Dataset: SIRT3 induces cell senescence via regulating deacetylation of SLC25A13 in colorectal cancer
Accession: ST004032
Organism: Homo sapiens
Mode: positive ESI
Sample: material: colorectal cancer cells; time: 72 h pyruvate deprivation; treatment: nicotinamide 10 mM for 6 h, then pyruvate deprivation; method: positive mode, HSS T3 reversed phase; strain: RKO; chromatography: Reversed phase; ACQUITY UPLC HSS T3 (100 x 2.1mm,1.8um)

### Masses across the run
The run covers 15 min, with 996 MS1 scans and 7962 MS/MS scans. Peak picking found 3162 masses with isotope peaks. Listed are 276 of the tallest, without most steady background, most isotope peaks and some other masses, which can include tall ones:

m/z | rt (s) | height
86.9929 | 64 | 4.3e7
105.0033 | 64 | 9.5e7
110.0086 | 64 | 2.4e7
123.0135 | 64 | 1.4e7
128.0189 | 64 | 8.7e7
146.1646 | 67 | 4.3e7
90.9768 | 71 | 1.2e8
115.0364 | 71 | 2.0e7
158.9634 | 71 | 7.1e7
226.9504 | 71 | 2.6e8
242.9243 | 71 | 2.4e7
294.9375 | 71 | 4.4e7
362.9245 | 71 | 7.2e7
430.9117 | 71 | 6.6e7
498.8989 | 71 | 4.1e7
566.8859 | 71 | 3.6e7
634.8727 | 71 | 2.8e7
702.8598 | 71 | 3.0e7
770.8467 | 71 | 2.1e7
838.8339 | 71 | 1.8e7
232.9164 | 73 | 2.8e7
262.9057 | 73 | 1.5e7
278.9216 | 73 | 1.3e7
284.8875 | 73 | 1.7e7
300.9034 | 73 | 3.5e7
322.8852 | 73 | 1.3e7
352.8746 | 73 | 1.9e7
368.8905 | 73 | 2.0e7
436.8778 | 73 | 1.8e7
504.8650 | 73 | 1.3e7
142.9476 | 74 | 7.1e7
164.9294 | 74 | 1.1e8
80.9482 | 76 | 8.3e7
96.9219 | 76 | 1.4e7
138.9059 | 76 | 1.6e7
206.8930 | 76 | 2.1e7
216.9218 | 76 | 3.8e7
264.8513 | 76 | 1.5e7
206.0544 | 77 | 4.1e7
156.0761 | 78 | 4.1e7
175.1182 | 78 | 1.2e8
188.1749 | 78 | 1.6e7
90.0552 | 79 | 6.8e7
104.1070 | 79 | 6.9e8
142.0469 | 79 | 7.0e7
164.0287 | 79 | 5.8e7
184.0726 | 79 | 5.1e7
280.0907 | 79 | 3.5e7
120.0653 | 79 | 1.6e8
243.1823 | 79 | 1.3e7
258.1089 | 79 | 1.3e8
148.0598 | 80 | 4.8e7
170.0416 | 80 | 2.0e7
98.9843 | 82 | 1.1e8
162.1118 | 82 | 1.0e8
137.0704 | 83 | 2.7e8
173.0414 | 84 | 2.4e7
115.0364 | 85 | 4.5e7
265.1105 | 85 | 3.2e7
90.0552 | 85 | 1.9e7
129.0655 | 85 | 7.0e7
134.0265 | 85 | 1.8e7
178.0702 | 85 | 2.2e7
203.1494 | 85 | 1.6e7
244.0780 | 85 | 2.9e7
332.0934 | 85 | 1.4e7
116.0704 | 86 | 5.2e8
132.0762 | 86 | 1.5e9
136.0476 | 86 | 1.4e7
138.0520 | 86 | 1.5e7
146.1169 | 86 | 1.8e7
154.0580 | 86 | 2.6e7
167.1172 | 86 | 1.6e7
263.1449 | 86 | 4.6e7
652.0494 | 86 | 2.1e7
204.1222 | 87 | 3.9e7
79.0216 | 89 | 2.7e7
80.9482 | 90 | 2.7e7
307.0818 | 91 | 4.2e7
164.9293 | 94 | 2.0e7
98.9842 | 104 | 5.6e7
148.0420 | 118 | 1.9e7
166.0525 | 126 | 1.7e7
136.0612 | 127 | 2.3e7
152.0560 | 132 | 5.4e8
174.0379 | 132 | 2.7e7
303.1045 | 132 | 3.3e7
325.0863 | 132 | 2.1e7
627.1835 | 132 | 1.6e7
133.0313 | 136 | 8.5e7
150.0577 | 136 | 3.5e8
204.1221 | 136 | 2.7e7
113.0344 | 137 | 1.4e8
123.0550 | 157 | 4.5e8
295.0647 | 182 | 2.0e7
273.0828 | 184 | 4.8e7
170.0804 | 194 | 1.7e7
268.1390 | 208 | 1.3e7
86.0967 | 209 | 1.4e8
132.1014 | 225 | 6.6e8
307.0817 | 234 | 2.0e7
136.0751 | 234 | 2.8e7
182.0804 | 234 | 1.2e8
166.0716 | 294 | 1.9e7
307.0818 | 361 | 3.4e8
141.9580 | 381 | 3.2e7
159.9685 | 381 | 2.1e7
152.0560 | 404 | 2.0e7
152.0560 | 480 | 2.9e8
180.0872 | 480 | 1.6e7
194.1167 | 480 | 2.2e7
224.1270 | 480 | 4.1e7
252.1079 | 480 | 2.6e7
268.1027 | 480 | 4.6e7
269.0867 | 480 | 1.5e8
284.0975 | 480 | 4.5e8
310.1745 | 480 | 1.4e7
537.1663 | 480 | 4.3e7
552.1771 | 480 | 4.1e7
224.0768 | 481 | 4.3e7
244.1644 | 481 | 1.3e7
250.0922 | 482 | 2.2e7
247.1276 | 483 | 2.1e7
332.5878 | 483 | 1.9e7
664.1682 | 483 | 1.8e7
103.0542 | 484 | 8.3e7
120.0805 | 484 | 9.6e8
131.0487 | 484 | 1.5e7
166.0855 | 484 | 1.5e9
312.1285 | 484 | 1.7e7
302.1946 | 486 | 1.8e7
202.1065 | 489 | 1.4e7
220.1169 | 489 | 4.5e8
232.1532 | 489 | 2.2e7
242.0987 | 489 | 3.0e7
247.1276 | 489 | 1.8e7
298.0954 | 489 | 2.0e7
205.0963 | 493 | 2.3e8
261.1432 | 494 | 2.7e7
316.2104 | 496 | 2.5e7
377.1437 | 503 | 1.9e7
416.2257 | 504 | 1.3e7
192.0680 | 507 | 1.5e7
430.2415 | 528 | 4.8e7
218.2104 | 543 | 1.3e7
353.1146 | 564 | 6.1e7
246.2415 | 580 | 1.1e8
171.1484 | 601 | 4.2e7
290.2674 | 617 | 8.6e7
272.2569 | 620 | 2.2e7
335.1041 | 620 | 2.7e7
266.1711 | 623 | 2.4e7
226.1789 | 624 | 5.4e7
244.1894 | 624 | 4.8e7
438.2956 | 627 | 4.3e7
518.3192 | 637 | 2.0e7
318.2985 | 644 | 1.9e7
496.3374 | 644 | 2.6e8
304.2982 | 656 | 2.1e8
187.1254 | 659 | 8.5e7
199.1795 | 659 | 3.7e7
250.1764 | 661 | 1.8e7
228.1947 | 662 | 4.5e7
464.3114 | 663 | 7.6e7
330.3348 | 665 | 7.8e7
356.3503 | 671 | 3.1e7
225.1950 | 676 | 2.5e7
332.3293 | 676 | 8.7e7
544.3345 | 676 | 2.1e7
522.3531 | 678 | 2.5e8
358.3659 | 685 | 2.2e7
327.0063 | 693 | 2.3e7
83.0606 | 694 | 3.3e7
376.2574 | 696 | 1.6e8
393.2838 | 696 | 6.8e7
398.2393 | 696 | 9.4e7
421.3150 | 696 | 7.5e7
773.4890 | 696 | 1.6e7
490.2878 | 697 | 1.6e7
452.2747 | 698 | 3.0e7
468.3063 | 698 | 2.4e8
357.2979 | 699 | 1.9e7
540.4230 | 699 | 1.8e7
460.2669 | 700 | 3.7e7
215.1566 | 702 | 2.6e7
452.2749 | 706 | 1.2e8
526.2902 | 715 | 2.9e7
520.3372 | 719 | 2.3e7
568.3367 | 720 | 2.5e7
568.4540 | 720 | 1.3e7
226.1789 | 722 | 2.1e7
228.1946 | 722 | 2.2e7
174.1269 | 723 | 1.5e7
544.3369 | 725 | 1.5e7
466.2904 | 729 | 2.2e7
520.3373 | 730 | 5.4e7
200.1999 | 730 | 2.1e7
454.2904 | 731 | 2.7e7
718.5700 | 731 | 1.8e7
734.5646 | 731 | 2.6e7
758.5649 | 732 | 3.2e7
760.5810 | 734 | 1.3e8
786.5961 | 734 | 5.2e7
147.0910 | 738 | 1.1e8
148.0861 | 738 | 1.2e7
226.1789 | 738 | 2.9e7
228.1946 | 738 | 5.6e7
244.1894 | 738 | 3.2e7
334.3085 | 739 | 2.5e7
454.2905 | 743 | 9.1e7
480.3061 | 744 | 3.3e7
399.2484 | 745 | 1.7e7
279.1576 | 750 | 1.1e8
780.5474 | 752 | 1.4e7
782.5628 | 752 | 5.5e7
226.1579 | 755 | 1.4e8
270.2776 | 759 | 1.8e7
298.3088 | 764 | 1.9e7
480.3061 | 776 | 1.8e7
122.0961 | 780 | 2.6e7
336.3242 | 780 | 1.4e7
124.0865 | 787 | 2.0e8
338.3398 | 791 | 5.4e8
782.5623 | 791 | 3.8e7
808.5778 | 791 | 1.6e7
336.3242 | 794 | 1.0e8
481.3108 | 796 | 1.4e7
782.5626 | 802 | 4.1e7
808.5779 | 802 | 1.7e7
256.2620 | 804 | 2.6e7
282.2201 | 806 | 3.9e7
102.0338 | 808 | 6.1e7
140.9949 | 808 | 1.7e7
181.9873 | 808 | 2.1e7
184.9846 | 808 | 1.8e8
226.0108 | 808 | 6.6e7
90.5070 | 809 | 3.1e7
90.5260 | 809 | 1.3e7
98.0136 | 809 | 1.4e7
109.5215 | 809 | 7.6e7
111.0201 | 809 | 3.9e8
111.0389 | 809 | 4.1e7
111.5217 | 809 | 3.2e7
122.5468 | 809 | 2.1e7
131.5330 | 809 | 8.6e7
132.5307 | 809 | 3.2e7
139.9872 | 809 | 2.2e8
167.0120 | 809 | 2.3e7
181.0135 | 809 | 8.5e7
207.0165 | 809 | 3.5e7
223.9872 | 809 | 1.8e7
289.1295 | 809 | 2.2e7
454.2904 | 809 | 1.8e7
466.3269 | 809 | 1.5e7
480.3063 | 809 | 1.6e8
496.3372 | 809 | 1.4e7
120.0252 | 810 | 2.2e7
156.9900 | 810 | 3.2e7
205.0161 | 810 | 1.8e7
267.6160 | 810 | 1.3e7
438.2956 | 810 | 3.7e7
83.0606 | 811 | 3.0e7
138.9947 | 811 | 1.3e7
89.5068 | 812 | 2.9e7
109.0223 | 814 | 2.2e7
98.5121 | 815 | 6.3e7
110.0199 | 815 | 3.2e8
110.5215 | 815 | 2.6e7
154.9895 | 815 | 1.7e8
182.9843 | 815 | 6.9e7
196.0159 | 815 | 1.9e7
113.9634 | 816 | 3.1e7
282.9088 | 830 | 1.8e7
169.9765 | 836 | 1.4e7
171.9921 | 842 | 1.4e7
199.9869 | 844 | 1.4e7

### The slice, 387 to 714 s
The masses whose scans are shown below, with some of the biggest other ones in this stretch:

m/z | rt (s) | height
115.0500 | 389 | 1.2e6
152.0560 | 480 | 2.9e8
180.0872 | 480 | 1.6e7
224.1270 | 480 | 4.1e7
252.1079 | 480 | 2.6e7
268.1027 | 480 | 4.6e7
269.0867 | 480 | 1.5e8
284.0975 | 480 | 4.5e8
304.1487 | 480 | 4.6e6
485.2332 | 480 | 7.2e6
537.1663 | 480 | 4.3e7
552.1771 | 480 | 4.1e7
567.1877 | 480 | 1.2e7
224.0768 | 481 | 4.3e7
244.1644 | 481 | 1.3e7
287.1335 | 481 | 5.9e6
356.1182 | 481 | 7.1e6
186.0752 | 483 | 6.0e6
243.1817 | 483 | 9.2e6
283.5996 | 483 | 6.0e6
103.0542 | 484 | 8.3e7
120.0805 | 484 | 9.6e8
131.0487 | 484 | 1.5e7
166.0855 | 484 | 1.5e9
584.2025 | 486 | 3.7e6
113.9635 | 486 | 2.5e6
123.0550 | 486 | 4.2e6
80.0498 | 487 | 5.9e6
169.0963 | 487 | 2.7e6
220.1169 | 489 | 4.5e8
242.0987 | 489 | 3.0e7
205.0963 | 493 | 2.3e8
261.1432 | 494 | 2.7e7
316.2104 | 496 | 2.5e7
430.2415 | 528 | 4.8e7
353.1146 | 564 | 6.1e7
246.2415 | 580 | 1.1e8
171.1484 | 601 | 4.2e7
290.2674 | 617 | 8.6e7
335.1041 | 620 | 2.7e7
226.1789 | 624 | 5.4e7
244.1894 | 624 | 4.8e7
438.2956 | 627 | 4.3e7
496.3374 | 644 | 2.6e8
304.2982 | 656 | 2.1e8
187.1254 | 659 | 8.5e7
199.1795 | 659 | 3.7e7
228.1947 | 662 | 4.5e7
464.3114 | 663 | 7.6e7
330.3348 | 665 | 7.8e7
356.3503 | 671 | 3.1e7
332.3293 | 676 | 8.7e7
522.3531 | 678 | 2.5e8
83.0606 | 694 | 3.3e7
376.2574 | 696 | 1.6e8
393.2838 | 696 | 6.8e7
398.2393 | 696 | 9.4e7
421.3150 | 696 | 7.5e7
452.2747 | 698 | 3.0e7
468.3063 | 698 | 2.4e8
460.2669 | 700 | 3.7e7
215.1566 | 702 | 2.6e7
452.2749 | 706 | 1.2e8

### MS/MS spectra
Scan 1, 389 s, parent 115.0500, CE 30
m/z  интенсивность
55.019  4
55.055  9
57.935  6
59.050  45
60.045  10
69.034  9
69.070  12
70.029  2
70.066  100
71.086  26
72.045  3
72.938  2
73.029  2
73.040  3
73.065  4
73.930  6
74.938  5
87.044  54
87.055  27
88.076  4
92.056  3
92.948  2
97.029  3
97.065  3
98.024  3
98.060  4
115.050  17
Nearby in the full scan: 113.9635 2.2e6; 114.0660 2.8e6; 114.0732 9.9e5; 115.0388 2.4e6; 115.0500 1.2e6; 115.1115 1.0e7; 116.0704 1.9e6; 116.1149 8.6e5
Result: C4H7N2O2+; most likely C4H6N2O2 as [M+H]+. No structure assigned. The spectrum may be mixed.

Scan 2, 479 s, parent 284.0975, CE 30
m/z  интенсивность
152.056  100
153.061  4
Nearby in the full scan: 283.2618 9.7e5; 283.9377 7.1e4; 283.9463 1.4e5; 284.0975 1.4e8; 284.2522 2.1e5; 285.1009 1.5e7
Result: Tentatively Guanosine, Nc1nc2c(ncn2C2OC(CO)C(O)C2O)c(=O)[nH]1 or a related isomer (C10H13N5O5, [M+H]+). Estimated probability 0.51. Class: Purine nucleosides.
Ranked candidates for C10H13N5O5 [M+H]+: Guanosine, Nc1nc2c(ncn2C2OC(CO)C(O)C2O)c(=O)[nH]1: 0.12 | Nc1c2ncn(C3OC(CO)C(O)C3O)c2nc[n+]1[O-]: 0.05 | Crotonoside, Nc1nc(O)nc2c1ncn2C1OC(CO)C(O)C1O: 0.03 | none of these: 0.80
Peaks: 152.056 = C5H6N5O+

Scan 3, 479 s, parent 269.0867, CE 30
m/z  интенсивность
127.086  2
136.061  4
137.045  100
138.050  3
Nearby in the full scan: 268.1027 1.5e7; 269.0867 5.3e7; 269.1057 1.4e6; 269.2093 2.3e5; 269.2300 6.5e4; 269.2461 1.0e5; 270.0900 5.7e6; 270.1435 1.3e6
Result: Inosine, O=c1nc[nH]c2c1ncn2C1OC(CO)C(O)C1O; C10H12N4O5, [M+H]+. No standard was run. Estimated probability 0.91. Class: Purine nucleosides.
Ranked candidates for C10H12N4O5 [M+H]+: Inosine, O=c1nc[nH]c2c1ncn2C1OC(CO)C(O)C1O: 0.91 | none of these: 0.09
Peaks: 137.045 = C5H5N4O+ from *n1cnc2c(=O)nc[nH]c21

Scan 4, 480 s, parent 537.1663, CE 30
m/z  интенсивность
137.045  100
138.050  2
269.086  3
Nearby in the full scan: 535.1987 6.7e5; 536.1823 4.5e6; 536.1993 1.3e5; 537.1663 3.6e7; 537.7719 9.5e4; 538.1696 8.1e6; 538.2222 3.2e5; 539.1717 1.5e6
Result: Appears at about the same time as scan 3, and the two masses fit one molecule, C10H12N4O5, as [M+H]+ there and [2M+H]+ here. The ion is then C20H25N8O10+.

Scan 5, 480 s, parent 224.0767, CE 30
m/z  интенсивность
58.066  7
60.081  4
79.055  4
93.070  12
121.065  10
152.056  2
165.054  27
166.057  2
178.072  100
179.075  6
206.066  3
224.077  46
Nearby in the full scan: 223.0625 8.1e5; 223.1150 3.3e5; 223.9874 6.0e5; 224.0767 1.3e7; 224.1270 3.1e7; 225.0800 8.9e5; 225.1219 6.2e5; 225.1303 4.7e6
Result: C8H10N5O3+; most likely C8H9N5O3 as [M+H]+. No structure assigned. Estimated probability 0.97.
Ranked candidates for C8H9N5O3 [M+H]+: 2-[(6-oxo-1,7-dihydropurin-2-yl)amino]propanoic acid, CC(Nc1nc2nc[nH]c2c(=O)[nH]1)C(=O)O: 0.49 | N2-Carboxyethyl-guanine, O=C(O)CCNc1nc2nc[nH]c2c(=O)[nH]1: 0.08 | none of these: 0.43
Peaks: 165.054 = C7H7N3O2+• | 178.072 = C7H8N5O+ | 224.077 = precursor

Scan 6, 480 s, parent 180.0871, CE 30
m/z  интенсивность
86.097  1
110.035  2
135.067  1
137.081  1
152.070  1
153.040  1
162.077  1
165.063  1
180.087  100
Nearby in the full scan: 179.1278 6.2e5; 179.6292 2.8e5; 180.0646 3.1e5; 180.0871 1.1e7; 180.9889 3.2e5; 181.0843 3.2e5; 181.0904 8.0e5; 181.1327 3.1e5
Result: C7H10N5O+; most likely C7H9N5O as [M+H]+. No structure assigned. Estimated probability 0.95. Class: Imidazopyrimidines.
Ranked candidates for C7H9N5O [M+H]+: CN(C)c1nc2nc[nH]c2c(=O)[nH]1: 0.50 | none of these: 0.50
Peaks: 110.035 = C4H4N3O+ | 135.067 = C6H7N4+ | 137.081 = C6H9N4+ | 152.070 = C6H8N4O+• | 162.077 = C7H8N5+ | 165.063 = C6H7N5O+• | 180.087 = precursor

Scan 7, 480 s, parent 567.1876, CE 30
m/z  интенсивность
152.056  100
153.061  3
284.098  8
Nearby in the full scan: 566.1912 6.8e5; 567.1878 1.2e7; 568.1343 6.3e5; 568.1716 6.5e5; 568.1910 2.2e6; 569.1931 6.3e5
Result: Appears at about the same time as scan 2, and together they fit one molecule, C10H13N5O5, as [M+H]+ there and [2M+H]+ here. That would make the ion C20H27N10O10+.
Ranked candidates for C10H13N5O5 [2M+H]+: Guanosine, Nc1nc2c(ncn2C2OC(CO)C(O)C2O)c(=O)[nH]1: 0.26 | Crotonoside, Nc1nc(O)nc2c1ncn2C1OC(CO)C(O)C1O: 0.05 | 9-pentofuranosyl-9H-purin-6-amine 1-oxide, N=c1c2ncn(C3OC(CO)C(O)C3O)c2ncn1O: 0.04 | none of these: 0.65
Peaks: 284.098 = C9H18NO9+

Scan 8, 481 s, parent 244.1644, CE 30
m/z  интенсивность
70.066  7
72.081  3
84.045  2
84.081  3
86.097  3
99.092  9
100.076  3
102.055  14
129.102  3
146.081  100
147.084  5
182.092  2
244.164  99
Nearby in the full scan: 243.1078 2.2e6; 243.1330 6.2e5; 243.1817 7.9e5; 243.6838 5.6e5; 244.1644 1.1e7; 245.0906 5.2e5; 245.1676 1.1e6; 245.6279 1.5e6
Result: Best ion formula, uncertain: C11H22N3O3+. Estimated probability 0.58.
Peaks: 70.066 = C4H8N+ | 99.092 = C5H11N2+ | 102.055 = C4H8NO2+ | 146.081 = C6H12NO3+ | 244.164 = precursor

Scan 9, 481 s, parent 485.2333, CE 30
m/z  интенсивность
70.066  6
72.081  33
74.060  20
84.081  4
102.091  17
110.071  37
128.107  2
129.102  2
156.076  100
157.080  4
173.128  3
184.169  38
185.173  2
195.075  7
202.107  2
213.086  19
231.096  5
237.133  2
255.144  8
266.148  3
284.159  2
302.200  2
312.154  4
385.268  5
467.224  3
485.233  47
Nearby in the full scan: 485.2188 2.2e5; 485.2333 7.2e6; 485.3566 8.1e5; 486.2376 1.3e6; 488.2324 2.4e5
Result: C20H33N6O8+; most likely C20H32N6O8 as [M+H]+. No structure assigned. Estimated probability 0.95.
Peaks: 70.066 = C4H8N+ | 72.081 = C4H10N+ | 74.060 = C3H8NO+ | 102.091 = C5H12NO+ | 110.071 = C5H8N3+ | 156.076 = C6H10N3O2+ | 184.169 = C11H22NO+ | 195.075 = C9H11N2O3+ | 213.086 = C9H13N2O4+ | 231.096 = C9H15N2O5+ | 485.233 = precursor

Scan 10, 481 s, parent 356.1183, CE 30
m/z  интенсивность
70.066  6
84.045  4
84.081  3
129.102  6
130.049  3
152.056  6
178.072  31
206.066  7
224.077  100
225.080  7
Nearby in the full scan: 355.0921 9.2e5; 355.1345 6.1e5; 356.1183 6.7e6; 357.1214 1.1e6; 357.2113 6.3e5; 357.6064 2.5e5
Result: C13H18N5O7+; most likely C13H17N5O7 as [M+H]+. No structure assigned. Estimated probability 0.97. Class: Purine nucleosides.
Ranked candidates for C13H17N5O7 [M+H]+: CC(Nc1nc(O)c2ncn(C3OC(CO)C(O)C3O)c2n1)C(=O)O: 0.39 | CC(C(=O)O)C12N=CN(C3OC(CO)C(O)C3O)C1=NC(=N)NC2=O: 0.04 | none of these: 0.57
Peaks: 70.066 = C4H8N+ | 129.102 = C6H13N2O+

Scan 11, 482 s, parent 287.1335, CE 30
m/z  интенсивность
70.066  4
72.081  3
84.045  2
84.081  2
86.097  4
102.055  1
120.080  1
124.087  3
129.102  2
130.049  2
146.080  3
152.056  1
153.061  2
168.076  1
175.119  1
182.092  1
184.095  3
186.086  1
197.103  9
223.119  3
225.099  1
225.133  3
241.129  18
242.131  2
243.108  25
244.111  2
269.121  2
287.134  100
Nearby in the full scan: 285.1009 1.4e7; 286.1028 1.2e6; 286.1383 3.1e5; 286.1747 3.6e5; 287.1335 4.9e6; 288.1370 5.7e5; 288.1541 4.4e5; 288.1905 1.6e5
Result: Best ion formula, uncertain: C11H19N4O5+. Estimated probability 0.80. Class: Carboxylic acids and derivatives.
Peaks: 70.066 = C4H8N+ | 72.081 = C4H10N+ | 84.045 = C4H6NO+ | 84.081 = C5H10N+ | 86.097 = C5H12N+ | 102.055 = C4H8NO2+ | 120.080 = C8H10N+ | 124.087 = C6H10N3+ | 129.102 = C6H13N2O+ | 130.049 = C5H8NO3+ | 146.080 = C6H12NO3+ | 152.056 = C4H10NO5+ | 168.076 = C7H10N3O2+ | 184.095 = C7H12N4O2+• | 186.086 = C7H12N3O3+ | 197.103 = C8H13N4O2+ | 223.119 = C10H15N4O2+ | 225.099 = C9H13N4O3+ | 225.133 = C10H17N4O2+ | 241.129 = C10H17N4O3+ | 243.108 = C9H15N4O4+ | 287.134 = precursor

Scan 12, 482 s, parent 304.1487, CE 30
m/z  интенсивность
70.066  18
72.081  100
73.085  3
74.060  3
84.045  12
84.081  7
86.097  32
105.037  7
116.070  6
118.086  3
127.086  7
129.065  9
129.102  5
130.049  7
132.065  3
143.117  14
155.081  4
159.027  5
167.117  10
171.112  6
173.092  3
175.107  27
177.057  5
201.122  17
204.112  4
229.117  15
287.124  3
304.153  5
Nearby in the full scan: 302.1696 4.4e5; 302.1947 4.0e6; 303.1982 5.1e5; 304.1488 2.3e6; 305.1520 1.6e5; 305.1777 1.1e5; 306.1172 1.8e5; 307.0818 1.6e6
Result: C12H22N3O6+; most likely C12H21N3O6 as [M+H]+. No structure assigned. Estimated probability 0.93.
Peaks: 70.066 = C4H8N+ | 72.081 = C4H10N+ | 84.045 = C4H6NO+ | 84.081 = C5H10N+ | 86.097 = C5H12N+ | 116.070 = C5H10NO2+ | 127.086 = C6H11N2O+ | 129.065 = C5H9N2O2+ | 129.102 = C6H13N2O+ | 130.049 = C5H8NO3+ | 143.117 = C7H15N2O+ | 167.117 = C9H15N2O+ | 171.112 = C8H15N2O2+ | 175.107 = C7H15N2O3+ | 201.122 = C9H17N2O3+ | 229.117 = C10H17N2O4+ | 304.153 = precursor

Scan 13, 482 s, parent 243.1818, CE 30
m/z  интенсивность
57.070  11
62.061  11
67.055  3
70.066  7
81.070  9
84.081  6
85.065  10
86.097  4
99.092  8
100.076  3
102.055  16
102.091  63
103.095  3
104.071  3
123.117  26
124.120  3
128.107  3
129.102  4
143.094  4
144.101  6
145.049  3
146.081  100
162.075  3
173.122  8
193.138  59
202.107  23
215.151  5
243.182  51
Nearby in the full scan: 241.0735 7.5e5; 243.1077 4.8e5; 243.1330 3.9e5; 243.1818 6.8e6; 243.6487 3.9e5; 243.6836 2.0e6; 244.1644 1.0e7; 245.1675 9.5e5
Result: Reads as multiply charged ion. This ion alone may not settle the call. Estimated probability 0.90.

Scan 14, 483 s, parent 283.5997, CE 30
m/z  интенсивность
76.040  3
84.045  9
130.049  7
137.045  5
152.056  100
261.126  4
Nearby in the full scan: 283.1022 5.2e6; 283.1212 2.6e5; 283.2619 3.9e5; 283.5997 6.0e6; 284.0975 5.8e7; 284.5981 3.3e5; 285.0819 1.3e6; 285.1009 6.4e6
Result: No confident match or formula. The spectrum may be mixed.

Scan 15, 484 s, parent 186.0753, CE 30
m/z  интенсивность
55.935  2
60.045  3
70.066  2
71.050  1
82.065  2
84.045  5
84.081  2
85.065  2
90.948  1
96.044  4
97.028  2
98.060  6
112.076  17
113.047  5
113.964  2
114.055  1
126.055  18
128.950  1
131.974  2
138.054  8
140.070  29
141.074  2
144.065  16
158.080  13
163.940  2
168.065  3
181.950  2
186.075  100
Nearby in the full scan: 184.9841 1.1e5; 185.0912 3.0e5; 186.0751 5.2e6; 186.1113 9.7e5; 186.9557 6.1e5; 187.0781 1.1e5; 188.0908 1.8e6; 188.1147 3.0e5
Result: The ion is C8H12NO4+. This scan alone may not settle the call. Estimated probability 0.97.
Peaks: 60.045 = C2H6NO+ | 70.066 = C4H8N+ | 71.050 = C4H7O+ | 82.065 = C5H8N+ | 84.045 = C4H6NO+ | 84.081 = C5H10N+ | 85.065 = C5H9O+ | 96.044 = C5H6NO+ | 97.028 = C5H5O2+ | 98.060 = C5H8NO+ | 112.076 = C6H10NO+ | 114.055 = C5H8NO2+ | 126.055 = C6H8NO2+ | 138.054 = C7H8NO2+ | 140.070 = C7H10NO2+ | 144.065 = C6H10NO3+ | 158.080 = C7H12NO3+ | 168.065 = C8H10NO3+ | 186.075 = precursor

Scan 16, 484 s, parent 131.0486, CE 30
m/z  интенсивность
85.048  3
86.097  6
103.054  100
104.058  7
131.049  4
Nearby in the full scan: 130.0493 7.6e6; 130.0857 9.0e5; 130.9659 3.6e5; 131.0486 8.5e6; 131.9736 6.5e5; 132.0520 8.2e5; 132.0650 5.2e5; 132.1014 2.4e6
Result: The ion is C9H7O+. Estimated probability 1.00.
Peaks: 103.054 = C8H7+ | 131.049 = precursor

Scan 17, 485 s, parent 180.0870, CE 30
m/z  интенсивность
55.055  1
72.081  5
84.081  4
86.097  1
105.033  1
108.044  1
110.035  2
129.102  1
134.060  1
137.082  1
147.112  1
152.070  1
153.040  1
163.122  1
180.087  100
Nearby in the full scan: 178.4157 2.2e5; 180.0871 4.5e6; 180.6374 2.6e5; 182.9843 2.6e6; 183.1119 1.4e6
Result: Best ion formula, uncertain: C7H10N5O+. This scan alone may not settle the call.

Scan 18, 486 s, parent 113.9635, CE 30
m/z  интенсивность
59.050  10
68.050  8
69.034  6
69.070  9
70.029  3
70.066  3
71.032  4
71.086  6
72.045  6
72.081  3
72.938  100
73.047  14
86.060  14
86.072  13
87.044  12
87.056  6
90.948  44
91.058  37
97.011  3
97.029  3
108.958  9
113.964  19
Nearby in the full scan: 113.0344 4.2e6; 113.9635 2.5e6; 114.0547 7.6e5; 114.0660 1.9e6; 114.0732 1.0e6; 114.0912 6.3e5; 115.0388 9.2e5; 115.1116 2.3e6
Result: Reads as iron adduct ion (FeC2H4NO+). Estimated probability 0.97. The spectrum may be mixed.

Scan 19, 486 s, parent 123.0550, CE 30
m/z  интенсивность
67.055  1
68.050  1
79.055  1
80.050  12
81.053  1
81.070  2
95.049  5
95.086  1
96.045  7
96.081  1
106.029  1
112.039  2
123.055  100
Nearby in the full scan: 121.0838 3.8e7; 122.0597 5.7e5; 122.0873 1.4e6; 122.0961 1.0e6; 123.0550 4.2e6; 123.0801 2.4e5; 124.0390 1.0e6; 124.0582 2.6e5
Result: [M+H]+ of C6H6N2O; best candidate, uncertain: Nicotinamide, NC(=O)c1cccnc1. Estimated probability 0.57. Class: Pyridines and derivatives.
Ranked candidates for C6H6N2O [M+H]+: Nicotinamide, NC(=O)c1cccnc1: 0.57 | none of these: 0.43
Peaks: 67.055 = C5H7+ | 68.050 = C4H6N+ | 80.050 = C5H6N+ | 96.045 = C5H6NO+ | 106.029 = C6H4NO+ | 123.055 = precursor

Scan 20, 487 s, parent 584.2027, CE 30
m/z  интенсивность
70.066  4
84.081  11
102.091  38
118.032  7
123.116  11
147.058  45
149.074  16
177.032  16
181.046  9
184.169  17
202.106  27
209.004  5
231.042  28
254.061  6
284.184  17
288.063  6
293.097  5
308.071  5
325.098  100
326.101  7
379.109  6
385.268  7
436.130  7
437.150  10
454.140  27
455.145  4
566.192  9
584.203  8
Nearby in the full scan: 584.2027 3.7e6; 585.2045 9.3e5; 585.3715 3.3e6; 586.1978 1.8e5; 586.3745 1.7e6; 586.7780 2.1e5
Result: Formula C28H28F3N7O2S ([M+H]+), rings plus double bonds: 17. No structure assigned.
Peaks: 84.081 = C5H10N+ | 102.091 = C5H12NO+ | 118.032 = C4H8NOS+ | 123.116 = C9H15+ | 147.058 = C5H11N2OS+ | 149.074 = C5H13N2OS+ | 184.169 = C11H22NO+ | 202.106 = C10H17FNS+ | 325.098 = C16H16F3N2S+ | 379.109 = C19H18F3N2OS+ | 454.140 = C24H22F2N3O2S+ | 566.192 = C28H27F3N7OS+ | 584.203 = precursor

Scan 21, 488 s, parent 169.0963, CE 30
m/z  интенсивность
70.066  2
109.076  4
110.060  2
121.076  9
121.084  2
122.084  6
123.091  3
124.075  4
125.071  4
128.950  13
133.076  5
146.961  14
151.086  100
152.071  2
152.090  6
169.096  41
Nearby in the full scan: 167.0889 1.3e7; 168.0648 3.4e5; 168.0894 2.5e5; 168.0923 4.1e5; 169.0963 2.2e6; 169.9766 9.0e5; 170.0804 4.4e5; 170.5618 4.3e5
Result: C8H13N2O2+; most likely C8H12N2O2 as [M+H]+. No structure assigned. Estimated probability 0.95.
Ranked candidates for C8H12N2O2 [M+H]+: 2-[5-(2-hydroxyethyl)pyrazin-2-yl]ethanol, OCCc1cnc(CCO)cn1: 0.05 | Cc1cncc(CC(O)CO)n1 (in silico): 0.04 | Cc1cnc(CC(O)CO)cn1 (in silico): 0.04 | none of these: 0.87
Peaks: 109.076 = C6H9N2+ | 121.076 = C7H9N2+ | 124.075 = C7H10NO+ | 125.071 = C6H9N2O+ | 133.076 = C8H9N2+ | 151.086 = C8H11N2O+ | 169.096 = precursor

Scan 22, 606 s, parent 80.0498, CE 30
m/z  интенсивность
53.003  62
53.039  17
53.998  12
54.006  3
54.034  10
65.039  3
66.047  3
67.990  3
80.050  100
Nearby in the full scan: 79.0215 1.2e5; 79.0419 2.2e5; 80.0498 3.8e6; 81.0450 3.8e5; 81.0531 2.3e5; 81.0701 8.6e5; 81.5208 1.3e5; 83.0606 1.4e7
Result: Losses from the precursor: HCN to 53.039. Small ions: 65.039 C5H5+.

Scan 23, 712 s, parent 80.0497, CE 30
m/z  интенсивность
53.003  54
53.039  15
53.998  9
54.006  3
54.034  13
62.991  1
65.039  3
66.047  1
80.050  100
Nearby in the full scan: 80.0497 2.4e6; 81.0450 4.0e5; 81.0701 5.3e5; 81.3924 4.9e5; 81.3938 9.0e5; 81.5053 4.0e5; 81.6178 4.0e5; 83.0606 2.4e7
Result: Losses from the precursor: HCN to 53.039. Small ions: 65.039 C5H5+.

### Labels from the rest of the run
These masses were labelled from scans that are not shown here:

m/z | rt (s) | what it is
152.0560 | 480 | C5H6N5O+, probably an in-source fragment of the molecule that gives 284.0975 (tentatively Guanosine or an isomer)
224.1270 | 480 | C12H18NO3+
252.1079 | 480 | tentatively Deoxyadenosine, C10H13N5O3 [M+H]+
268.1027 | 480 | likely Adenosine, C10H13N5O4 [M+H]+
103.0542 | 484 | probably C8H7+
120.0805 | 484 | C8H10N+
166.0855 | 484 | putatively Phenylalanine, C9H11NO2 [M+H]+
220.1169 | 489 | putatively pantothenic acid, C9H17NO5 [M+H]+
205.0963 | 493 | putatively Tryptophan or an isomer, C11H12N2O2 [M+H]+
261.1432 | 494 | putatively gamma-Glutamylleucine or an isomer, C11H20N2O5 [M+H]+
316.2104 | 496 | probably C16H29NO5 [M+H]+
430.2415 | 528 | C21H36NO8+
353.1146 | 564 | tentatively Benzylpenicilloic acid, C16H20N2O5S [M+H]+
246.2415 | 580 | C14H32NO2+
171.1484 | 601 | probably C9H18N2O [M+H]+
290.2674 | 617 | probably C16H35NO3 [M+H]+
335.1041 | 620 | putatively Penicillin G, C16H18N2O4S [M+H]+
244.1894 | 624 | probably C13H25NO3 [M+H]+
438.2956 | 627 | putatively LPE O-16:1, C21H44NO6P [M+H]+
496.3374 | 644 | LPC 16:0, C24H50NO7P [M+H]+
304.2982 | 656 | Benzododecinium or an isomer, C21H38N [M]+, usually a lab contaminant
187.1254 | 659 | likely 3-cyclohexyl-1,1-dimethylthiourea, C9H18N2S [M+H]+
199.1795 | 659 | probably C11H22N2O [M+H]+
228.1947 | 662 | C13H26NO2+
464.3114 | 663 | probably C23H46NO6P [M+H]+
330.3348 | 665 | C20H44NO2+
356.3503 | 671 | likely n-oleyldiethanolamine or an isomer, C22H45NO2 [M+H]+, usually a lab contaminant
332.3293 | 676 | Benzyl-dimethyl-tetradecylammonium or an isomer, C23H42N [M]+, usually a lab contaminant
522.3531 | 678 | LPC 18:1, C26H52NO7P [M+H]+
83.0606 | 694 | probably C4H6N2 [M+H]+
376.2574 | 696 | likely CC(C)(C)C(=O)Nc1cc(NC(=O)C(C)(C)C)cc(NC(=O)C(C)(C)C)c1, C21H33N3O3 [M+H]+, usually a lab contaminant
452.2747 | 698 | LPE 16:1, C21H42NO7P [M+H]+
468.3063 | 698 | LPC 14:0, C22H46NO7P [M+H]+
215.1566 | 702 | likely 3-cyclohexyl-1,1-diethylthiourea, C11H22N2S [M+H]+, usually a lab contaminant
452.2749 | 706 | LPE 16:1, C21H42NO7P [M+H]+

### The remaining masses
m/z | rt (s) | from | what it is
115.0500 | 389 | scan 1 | probably C4H6N2O2 [M+H]+ (the spectrum may be mixed)
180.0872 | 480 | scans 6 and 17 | probably C7H9N5O [M+H]+
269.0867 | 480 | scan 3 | Inosine, C10H12N4O5 [M+H]+
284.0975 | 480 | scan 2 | tentatively Guanosine or an isomer, C10H13N5O5 [M+H]+
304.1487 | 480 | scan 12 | probably C12H21N3O6 [M+H]+
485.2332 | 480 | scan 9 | probably C20H32N6O8 [M+H]+
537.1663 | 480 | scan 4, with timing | probably [2M+H]+ of the molecule that gives 269.0867 (Inosine)
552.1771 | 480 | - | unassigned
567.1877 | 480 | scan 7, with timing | probably [2M+H]+ of the molecule that gives 284.0975 (tentatively Guanosine or an isomer)
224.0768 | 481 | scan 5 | probably C8H9N5O3 [M+H]+
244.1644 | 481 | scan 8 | tentatively C11H22N3O3+
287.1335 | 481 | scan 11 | tentatively C11H19N4O5+
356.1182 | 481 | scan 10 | probably C13H17N5O7 [M+H]+
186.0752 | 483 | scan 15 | probably C8H12NO4+
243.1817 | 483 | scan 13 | probably a multiply charged ion
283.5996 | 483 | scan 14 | unassigned
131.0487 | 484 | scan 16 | C9H7O+
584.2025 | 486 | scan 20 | probably C28H28F3N7O2S [M+H]+
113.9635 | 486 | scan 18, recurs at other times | probably an iron adduct ion (perhaps background, or a peak's tail)
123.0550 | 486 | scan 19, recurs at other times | tentatively Nicotinamide, C6H6N2O [M+H]+ (perhaps background, or a peak's tail)
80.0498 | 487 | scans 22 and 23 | unassigned
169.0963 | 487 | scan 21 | probably C8H12N2O2 [M+H]+
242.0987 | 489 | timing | probably [M+Na]+ of the molecule that gives 220.1169 (putatively pantothenic acid)
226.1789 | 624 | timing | probably [M+H-H2O]+ of the molecule that gives 244.1894 (C13H25NO3)
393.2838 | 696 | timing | probably [M+NH4]+ of the molecule that gives 376.2574 (C21H33N3O3), usually a lab contaminant
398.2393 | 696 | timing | probably [M+Na]+ of the molecule that gives 376.2574 (C21H33N3O3), usually a lab contaminant
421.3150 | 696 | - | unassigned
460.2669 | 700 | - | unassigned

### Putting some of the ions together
- At 480 s, 2 masses probably come from one molecule, Inosine (C10H12N4O5): 269.0867 [M+H]+ and 537.1663 [2M+H]+.
- At 480 s, 3 masses probably come from one molecule, tentatively Guanosine or an isomer (C10H13N5O5): 284.0975 [M+H]+, 567.1877 [2M+H]+ and 152.0560 fragment.
- At 489 s, 2 masses probably come from one molecule, putatively pantothenic acid (C9H17NO5): 220.1169 [M+H]+ and 242.0987 [M+Na]+.
- At 624 s, 2 masses probably come from one molecule, C13H25NO3: 244.1894 [M+H]+ and 226.1789 [M+H-H2O]+.
- At 696 s, 3 masses probably come from one molecule, likely CC(C)(C)C(=O)Nc1cc(NC(=O)C(C)(C)C)cc(NC(=O)C(C)(C)C)c1 (C21H33N3O3), usually a lab contaminant: 376.2574 [M+H]+, 398.2393 [M+Na]+ and 393.2838 [M+NH4]+.